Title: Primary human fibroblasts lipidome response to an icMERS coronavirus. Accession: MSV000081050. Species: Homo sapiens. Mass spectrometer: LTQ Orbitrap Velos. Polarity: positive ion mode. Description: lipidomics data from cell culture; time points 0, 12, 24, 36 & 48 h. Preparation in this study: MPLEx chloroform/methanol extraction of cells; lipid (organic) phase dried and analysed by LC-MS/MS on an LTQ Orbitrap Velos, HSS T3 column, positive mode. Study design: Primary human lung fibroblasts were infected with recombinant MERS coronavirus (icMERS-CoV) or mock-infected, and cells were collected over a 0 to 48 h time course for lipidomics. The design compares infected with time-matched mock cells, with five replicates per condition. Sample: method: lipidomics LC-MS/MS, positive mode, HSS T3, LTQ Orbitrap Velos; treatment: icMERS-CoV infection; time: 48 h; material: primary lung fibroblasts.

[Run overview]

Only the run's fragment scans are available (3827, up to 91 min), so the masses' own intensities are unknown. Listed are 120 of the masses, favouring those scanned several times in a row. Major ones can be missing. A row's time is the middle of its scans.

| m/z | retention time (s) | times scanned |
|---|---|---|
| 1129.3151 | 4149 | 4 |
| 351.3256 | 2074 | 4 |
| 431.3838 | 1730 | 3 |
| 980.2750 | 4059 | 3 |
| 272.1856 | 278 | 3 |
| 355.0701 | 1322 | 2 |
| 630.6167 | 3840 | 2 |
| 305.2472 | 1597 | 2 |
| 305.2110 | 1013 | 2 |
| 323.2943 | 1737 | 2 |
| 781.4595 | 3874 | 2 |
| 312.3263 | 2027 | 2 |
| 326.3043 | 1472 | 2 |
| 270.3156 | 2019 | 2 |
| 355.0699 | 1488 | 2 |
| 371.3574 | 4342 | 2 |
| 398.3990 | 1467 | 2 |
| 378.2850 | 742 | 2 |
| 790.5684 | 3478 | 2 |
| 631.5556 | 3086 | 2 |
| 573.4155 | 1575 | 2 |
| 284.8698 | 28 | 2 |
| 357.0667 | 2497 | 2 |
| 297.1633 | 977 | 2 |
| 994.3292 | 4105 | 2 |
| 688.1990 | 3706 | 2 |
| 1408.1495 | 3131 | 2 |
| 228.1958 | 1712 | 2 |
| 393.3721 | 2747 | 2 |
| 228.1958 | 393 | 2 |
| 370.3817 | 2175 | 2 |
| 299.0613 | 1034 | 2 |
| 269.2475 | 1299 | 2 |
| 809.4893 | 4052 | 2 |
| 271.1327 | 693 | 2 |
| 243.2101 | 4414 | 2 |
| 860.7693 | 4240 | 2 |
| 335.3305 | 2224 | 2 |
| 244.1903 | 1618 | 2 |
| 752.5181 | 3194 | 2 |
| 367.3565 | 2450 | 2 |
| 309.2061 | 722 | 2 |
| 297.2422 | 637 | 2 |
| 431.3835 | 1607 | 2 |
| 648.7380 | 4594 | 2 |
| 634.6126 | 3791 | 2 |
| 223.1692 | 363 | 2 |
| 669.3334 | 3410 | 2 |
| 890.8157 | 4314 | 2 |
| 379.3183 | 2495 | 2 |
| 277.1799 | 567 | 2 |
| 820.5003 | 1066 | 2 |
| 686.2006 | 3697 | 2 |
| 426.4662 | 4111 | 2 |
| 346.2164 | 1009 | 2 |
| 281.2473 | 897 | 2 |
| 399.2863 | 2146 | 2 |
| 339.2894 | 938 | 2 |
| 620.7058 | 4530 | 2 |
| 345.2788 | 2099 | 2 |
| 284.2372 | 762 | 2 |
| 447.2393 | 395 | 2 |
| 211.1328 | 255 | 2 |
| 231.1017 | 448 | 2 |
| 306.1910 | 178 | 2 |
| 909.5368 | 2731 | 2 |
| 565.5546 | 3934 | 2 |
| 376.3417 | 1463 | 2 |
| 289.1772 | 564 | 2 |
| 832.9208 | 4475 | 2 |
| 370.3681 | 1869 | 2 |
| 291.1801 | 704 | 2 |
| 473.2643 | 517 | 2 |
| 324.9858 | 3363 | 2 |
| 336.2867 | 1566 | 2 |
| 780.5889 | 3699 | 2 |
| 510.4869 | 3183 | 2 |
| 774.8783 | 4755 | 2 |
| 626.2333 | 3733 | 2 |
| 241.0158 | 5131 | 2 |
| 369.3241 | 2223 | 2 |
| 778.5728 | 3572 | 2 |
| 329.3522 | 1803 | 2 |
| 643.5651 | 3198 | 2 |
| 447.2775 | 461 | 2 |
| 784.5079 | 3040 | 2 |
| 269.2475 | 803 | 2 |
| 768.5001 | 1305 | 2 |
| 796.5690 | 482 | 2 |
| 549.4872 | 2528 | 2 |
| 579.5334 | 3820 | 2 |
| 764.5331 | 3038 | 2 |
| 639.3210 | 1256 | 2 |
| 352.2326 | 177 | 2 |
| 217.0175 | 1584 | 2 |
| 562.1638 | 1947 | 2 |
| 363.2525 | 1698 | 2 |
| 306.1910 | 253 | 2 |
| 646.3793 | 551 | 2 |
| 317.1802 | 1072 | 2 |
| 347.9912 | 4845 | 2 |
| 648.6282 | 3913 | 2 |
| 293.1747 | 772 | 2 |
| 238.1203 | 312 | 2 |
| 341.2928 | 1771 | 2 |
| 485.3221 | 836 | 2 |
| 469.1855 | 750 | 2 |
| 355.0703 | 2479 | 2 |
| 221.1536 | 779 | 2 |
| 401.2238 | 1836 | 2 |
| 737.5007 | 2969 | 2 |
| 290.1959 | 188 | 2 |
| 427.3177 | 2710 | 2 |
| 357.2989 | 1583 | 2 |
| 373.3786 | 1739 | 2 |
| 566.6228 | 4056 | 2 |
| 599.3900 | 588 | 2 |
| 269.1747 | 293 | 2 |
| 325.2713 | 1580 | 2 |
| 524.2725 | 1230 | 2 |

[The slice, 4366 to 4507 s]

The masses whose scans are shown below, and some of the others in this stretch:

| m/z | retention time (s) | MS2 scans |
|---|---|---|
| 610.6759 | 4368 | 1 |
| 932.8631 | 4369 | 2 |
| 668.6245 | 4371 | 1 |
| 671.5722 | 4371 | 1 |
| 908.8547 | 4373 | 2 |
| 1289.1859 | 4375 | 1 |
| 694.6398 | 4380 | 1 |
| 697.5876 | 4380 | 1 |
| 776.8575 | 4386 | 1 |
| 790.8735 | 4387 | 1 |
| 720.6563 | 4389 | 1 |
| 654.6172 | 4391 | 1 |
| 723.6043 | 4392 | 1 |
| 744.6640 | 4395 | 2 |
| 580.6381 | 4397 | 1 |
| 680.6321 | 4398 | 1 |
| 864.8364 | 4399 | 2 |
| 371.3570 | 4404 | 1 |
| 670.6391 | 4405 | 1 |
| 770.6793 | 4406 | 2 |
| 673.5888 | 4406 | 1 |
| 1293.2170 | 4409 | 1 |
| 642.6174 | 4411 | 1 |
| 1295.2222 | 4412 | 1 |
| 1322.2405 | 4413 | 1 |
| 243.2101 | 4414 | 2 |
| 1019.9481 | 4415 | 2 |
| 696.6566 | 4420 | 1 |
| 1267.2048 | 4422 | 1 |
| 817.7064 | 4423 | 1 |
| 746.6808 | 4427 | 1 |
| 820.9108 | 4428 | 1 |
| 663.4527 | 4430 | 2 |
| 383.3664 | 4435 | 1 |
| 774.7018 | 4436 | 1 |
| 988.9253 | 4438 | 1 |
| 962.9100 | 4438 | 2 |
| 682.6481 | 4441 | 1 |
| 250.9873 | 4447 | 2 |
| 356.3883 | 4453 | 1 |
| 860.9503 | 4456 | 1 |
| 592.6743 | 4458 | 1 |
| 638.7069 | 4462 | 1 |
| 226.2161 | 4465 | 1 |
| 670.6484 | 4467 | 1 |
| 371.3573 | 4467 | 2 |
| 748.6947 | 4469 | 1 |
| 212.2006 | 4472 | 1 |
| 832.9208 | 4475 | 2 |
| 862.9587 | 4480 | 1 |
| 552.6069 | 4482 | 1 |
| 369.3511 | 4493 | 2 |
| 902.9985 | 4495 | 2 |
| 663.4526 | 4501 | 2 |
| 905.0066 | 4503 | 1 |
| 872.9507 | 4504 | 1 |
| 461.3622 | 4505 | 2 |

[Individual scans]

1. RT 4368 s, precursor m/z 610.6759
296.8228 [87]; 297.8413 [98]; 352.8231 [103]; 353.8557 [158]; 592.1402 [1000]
Likely inorganic or metal-containing ion. A better scan would help confirm this.

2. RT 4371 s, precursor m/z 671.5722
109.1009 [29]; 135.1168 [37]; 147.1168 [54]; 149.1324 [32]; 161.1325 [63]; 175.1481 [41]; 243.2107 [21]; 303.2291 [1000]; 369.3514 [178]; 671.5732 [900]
Fragment formulas: 369.3514 C27H45+, 303.2291 C18H32NaO2+, 161.1325 C12H17+. Tentative: CE 18:2 (C45H76O2, [M+Na]+). Double-bond position and branching are not determined.

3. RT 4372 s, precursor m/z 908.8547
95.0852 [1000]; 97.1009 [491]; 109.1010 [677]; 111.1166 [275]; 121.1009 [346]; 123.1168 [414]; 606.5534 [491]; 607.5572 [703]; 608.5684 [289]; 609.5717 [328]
Ion formula probably C57H112NO6+.

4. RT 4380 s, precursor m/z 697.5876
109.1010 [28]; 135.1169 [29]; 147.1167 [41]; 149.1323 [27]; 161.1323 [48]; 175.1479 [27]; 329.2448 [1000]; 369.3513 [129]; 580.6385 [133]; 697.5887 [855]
Fragments: 369.3513 C27H45+, 329.2448 C20H34NaO2+, 161.1323 C12H17+. Ion C47H78NaO2+, likely [M+Na]+ of C47H78O2; structure open.

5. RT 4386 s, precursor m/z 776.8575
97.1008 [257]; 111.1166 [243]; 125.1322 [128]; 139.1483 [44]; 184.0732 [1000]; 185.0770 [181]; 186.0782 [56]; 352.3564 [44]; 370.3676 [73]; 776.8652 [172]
Fragments with one fitting formula: 125.1322 C9H17+, 111.1166 C8H15+, 97.1008 C7H13+. Formula: undetermined. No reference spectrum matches.

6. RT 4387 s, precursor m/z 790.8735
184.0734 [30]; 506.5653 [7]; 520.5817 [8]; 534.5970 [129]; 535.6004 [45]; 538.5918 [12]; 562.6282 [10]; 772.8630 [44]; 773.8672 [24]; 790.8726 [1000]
Neutral losses: H2O to 772.8630. Assigned ions: 772.8630 C54H110N+, 562.6282 C39H80N+, 538.5918 C36H76NO+, 534.5970 C37H76N+, 520.5817 C36H74N+, 506.5653 C35H72N+. [M+H]+ of C54H111NO; a weak lead is N,N-dioctadecyloctadecan-1-amine oxide, CCCCCCCCCCCCCCCCCC[N+]([O-])(CCCCCCCCCCCCCCCCCC)CCCCCCCCCCCCCCCCCC or something close to it.

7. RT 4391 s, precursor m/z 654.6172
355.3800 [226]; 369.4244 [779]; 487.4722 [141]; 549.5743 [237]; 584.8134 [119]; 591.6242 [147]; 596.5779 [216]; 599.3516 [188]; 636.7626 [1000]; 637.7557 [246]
Ion formula probably C44H80NO2+. A better scan would help confirm this.

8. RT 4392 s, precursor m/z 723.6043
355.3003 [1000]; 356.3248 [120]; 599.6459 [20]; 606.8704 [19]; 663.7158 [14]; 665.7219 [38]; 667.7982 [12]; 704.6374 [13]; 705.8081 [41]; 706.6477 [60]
Tentatively the lipid CE 22:4 (C49H80O2, [M+Na]+). A better scan would help confirm this.

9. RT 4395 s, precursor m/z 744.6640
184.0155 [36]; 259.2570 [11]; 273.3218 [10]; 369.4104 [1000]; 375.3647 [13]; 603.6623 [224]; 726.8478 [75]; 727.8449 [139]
Tentatively the lipid CE 24:5 (C51H82O2, [M+NH4]+). A better scan would help confirm this.

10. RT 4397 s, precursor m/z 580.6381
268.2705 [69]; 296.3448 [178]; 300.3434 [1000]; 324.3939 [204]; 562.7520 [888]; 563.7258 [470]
The ion is C39H82NO+. A better scan would help confirm this.

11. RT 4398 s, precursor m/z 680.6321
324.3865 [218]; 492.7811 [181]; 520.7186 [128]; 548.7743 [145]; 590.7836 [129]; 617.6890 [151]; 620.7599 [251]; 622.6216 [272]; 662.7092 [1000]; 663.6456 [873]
Likely inorganic or metal-containing ion.

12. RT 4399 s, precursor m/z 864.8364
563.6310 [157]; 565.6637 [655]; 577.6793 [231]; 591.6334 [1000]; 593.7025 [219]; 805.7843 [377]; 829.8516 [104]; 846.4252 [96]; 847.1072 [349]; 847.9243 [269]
Ion formula probably C55H110NO5+.

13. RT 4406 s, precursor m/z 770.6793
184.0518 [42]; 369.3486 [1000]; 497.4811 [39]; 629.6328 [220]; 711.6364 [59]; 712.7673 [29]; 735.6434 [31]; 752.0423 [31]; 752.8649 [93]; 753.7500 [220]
Ion formula probably C53H88NO2+.

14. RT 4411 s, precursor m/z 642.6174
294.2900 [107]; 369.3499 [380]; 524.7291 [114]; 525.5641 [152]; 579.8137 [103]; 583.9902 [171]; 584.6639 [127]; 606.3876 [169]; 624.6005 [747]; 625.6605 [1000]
Ion formula probably C43H80NO2+.

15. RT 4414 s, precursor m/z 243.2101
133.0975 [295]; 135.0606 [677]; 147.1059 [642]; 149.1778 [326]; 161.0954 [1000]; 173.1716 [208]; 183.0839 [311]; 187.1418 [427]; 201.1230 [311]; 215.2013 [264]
The ion is C18H27+. A better scan would help confirm this. Much of the strong signal is not assigned to this ion.

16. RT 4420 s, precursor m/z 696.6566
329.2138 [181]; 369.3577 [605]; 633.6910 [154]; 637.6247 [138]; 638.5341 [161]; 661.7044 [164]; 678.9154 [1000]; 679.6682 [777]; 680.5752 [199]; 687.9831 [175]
Likely inorganic or metal-containing ion.

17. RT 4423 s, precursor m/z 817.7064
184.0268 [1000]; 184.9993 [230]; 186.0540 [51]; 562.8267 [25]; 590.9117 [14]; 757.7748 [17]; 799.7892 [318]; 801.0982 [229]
Ion formula probably C47H96N2O6P+. What was isolated is the M+2 isotope of that ion.

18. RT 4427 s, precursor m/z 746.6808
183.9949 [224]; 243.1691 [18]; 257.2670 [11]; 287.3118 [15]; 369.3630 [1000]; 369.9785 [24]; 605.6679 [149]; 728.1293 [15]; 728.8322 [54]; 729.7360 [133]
Ion formula probably C51H88NO2+. A better scan would help confirm this.

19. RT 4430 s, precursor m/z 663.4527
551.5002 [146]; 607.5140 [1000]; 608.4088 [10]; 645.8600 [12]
The ion is C42H64O4P+. A better scan would help confirm this. Much of the strong signal is not assigned to this ion.

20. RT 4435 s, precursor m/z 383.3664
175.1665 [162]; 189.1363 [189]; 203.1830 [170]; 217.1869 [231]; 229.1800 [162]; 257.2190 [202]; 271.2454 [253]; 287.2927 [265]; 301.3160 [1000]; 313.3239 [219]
The ion is C28H47+. A better scan would help confirm this. Much of the strong signal is not assigned to this ion.

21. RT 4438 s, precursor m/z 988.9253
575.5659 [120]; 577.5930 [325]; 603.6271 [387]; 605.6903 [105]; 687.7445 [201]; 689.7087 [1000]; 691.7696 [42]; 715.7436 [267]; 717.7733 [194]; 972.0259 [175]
Assigned product ions: 691.7696 C48H99O+, 577.5930 C39H77O2+. Ion formula probably C63H122NO6+.

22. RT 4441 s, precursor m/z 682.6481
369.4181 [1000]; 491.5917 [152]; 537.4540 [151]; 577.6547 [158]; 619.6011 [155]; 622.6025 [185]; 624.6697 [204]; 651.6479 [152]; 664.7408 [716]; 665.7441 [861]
Likely inorganic or metal-containing ion.

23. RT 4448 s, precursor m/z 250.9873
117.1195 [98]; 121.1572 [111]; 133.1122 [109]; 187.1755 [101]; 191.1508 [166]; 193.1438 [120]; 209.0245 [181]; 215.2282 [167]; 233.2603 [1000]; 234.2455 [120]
Likely inorganic or metal-containing ion. A better scan would help confirm this.

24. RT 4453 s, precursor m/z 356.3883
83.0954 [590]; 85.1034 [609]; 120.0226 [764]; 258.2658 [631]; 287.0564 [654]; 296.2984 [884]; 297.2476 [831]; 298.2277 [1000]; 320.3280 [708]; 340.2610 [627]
Ion formula probably C23H50NO+.

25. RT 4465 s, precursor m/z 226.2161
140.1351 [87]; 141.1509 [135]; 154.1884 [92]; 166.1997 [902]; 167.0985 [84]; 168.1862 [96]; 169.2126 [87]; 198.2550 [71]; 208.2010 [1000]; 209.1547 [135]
Ion formula probably C14H28NO+. Much of the strong signal is not assigned to this ion.

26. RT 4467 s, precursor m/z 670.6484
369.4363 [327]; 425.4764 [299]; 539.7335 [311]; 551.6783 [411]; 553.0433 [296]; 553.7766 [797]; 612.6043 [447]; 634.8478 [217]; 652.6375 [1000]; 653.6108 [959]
Neutral losses: H2O to 652.6375. Fragment formulas: 652.6375 C45H82NO+, 612.6043 C42H78NO+. The ion is C45H84NO2+.

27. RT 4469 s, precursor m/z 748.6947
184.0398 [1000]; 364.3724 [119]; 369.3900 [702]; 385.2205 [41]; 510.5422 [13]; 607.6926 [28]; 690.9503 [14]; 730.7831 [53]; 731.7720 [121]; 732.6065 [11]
Ion formula probably C51H90NO2+.

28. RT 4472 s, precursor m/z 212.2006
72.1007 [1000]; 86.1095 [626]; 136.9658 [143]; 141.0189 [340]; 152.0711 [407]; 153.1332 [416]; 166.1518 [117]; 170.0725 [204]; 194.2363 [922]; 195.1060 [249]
Ion formula probably C13H26NO+. Much of the strong signal is not assigned to this ion.

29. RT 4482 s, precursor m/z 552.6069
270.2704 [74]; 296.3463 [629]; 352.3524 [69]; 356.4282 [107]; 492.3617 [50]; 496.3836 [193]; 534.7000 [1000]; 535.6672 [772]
Likely inorganic or metal-containing ion.

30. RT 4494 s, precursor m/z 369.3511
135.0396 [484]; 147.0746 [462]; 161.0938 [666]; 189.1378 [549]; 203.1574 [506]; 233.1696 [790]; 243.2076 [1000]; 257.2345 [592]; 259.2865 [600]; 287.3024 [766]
The ion is C27H45+. A better scan would help confirm this. Much of the strong signal is not assigned to this ion.

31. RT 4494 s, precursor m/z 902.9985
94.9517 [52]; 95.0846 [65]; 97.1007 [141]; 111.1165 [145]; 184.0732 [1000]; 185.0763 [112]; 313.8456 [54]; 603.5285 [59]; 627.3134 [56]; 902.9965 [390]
Fragments with one fitting formula: 111.1165 C8H15+, 97.1007 C7H13+. Formula: undetermined. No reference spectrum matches.

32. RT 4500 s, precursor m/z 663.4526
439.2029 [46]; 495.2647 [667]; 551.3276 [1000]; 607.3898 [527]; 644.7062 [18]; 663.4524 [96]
Neutral losses: C4H8 to 607.3898. Fragment formulas: 607.3898 C38H56O4P+, 551.3276 C34H48O4P+, 495.2647 C30H40O4P+, 439.2029 C26H32O4P+. [M+H]+ of C42H63O4P, probably Tris(2,4-di-tert-butylphenyl)phosphate, CC(C)(C)c1ccc(OP(=O)(Oc2ccc(C(C)(C)C)cc2C(C)(C)C)Oc2ccc(C(C)(C)C)cc2C(C)(C)C)c(C(C)(C)C)c1.
Chance of each structure for C42H63O4P [M+H]+:
- Tris(2,4-di-tert-butylphenyl)phosphate, CC(C)(C)c1ccc(OP(=O)(Oc2ccc(C(C)(C)C)cc2C(C)(C)C)Oc2ccc(C(C)(C)C)cc2C(C)(C)C)c(C(C)(C)C)c1, p=80%
- tris(3,5-ditert-butylphenyl) phosphate, CC(C)(C)c1cc(OP(=O)(Oc2cc(C(C)(C)C)cc(C(C)(C)C)c2)Oc2cc(C(C)(C)C)cc(C(C)(C)C)c2)cc(C(C)(C)C)c1, p=4%
- other, p=16%

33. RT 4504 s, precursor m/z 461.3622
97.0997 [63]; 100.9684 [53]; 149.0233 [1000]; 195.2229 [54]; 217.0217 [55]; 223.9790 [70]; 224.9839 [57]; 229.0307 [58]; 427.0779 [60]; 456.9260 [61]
Ion formula probably C29H49O4+.
Chance of each structure for C29H48O4 [M+H]+:
- 1-O-decyl 2-O-undecyl benzene-1,2-dicarboxylate, CCCCCCCCCCCOC(=O)c1ccccc1C(=O)OCCCCCCCCCC, p=16%
- 1-O-decyl 2-O-(9-methyldecyl) benzene-1,2-dicarboxylate, CCCCCCCCCCOC(=O)c1ccccc1C(=O)OCCCCCCCCC(C)C, p=7%
- 1-O-hexadecyl 2-O-(3-methylbutyl) benzene-1,2-dicarboxylate, CCCCCCCCCCCCCCCCOC(=O)c1ccccc1C(=O)OCCC(C)C, p=4%
- CCCCCCCCCCCCCCOC(=O)c1ccccc1C(=O)OC(C)CCC(C)C, p=4%
- 2-O-(8-methylnonyl) 1-O-undecyl benzene-1,2-dicarboxylate, CCCCCCCCCCCOC(=O)c1ccccc1C(=O)OCCCCCCCC(C)C, p=4%
- other, p=65%

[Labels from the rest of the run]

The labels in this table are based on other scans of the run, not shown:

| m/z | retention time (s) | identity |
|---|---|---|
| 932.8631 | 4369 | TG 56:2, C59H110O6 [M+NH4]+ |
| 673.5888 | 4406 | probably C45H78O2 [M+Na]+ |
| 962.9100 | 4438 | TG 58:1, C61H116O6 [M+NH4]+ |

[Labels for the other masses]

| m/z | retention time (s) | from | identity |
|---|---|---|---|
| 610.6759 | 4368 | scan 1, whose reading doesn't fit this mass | no label |
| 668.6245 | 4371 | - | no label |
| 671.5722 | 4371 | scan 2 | tentatively CE 18:2 or an isomer, C45H76O2 [M+Na]+ |
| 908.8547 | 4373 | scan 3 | perhaps an isotope peak of C57H112NO6+ |
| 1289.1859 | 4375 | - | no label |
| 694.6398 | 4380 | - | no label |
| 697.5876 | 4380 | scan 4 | probably C47H78O2 [M+Na]+ |
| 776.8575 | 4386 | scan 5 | no label |
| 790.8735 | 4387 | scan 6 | tentatively N,N-dioctadecyloctadecan-1-amine oxide or an isomer, C54H111NO [M+H]+, usually a lab contaminant |
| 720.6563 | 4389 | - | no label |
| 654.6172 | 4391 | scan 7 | tentatively C44H80NO2+ |
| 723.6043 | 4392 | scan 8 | tentatively CE 22:4, C49H80O2 [M+Na]+ |
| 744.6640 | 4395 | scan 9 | tentatively CE 24:5, C51H82O2 [M+NH4]+ |
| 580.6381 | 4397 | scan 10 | probably C39H82NO+ |
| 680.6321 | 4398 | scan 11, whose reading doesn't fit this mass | no label |
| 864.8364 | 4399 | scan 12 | tentatively C55H110NO5+ |
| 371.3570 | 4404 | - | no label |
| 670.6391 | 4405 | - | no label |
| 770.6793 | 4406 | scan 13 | tentatively C53H88NO2+ |
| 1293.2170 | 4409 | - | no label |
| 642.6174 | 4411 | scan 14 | tentatively C43H80NO2+ |
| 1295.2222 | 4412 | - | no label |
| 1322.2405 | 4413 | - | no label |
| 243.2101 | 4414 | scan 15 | probably C18H27+ (the spectrum may be mixed) |
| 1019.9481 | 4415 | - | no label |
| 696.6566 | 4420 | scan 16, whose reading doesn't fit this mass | no label |
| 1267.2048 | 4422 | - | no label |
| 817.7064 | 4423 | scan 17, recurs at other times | perhaps an isotope peak of C47H96N2O6P+ (perhaps background, or a peak's tail) |
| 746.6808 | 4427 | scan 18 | tentatively C51H88NO2+ |
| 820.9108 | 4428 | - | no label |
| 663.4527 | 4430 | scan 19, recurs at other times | probably C42H64O4P+ (the spectrum may be mixed) (perhaps background, or a peak's tail) |
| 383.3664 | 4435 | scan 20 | probably C28H47+ (the spectrum may be mixed) |
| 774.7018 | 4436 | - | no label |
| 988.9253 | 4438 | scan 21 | tentatively C63H122NO6+ |
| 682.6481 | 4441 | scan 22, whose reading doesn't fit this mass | no label |
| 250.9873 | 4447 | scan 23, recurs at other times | probably an inorganic or metal-containing ion (perhaps background, or a peak's tail) |
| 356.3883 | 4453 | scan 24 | tentatively C23H50NO+ |
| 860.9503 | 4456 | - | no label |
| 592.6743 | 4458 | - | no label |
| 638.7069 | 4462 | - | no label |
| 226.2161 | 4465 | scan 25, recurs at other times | tentatively C14H28NO+ (the spectrum may be mixed) (perhaps background, or a peak's tail) |
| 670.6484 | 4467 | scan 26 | probably C45H84NO2+ |
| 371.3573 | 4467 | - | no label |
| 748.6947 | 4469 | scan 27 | tentatively C51H90NO2+ |
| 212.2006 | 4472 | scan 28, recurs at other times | tentatively C13H26NO+ (the spectrum may be mixed) (perhaps background, or a peak's tail) |
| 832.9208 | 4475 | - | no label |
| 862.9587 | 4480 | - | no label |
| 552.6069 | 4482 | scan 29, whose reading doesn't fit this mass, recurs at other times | no label (perhaps background, or a peak's tail) |
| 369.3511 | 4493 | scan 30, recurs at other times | probably C27H45+ (the spectrum may be mixed) (perhaps background, or a peak's tail) |
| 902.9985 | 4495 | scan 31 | no label |
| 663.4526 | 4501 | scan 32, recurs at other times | likely Tris(2,4-di-tert-butylphenyl)phosphate, C42H63O4P [M+H]+, usually a lab contaminant (perhaps background, or a peak's tail) |
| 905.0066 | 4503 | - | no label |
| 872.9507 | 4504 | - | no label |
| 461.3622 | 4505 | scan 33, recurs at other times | tentatively C29H49O4+ (perhaps background, or a peak's tail) |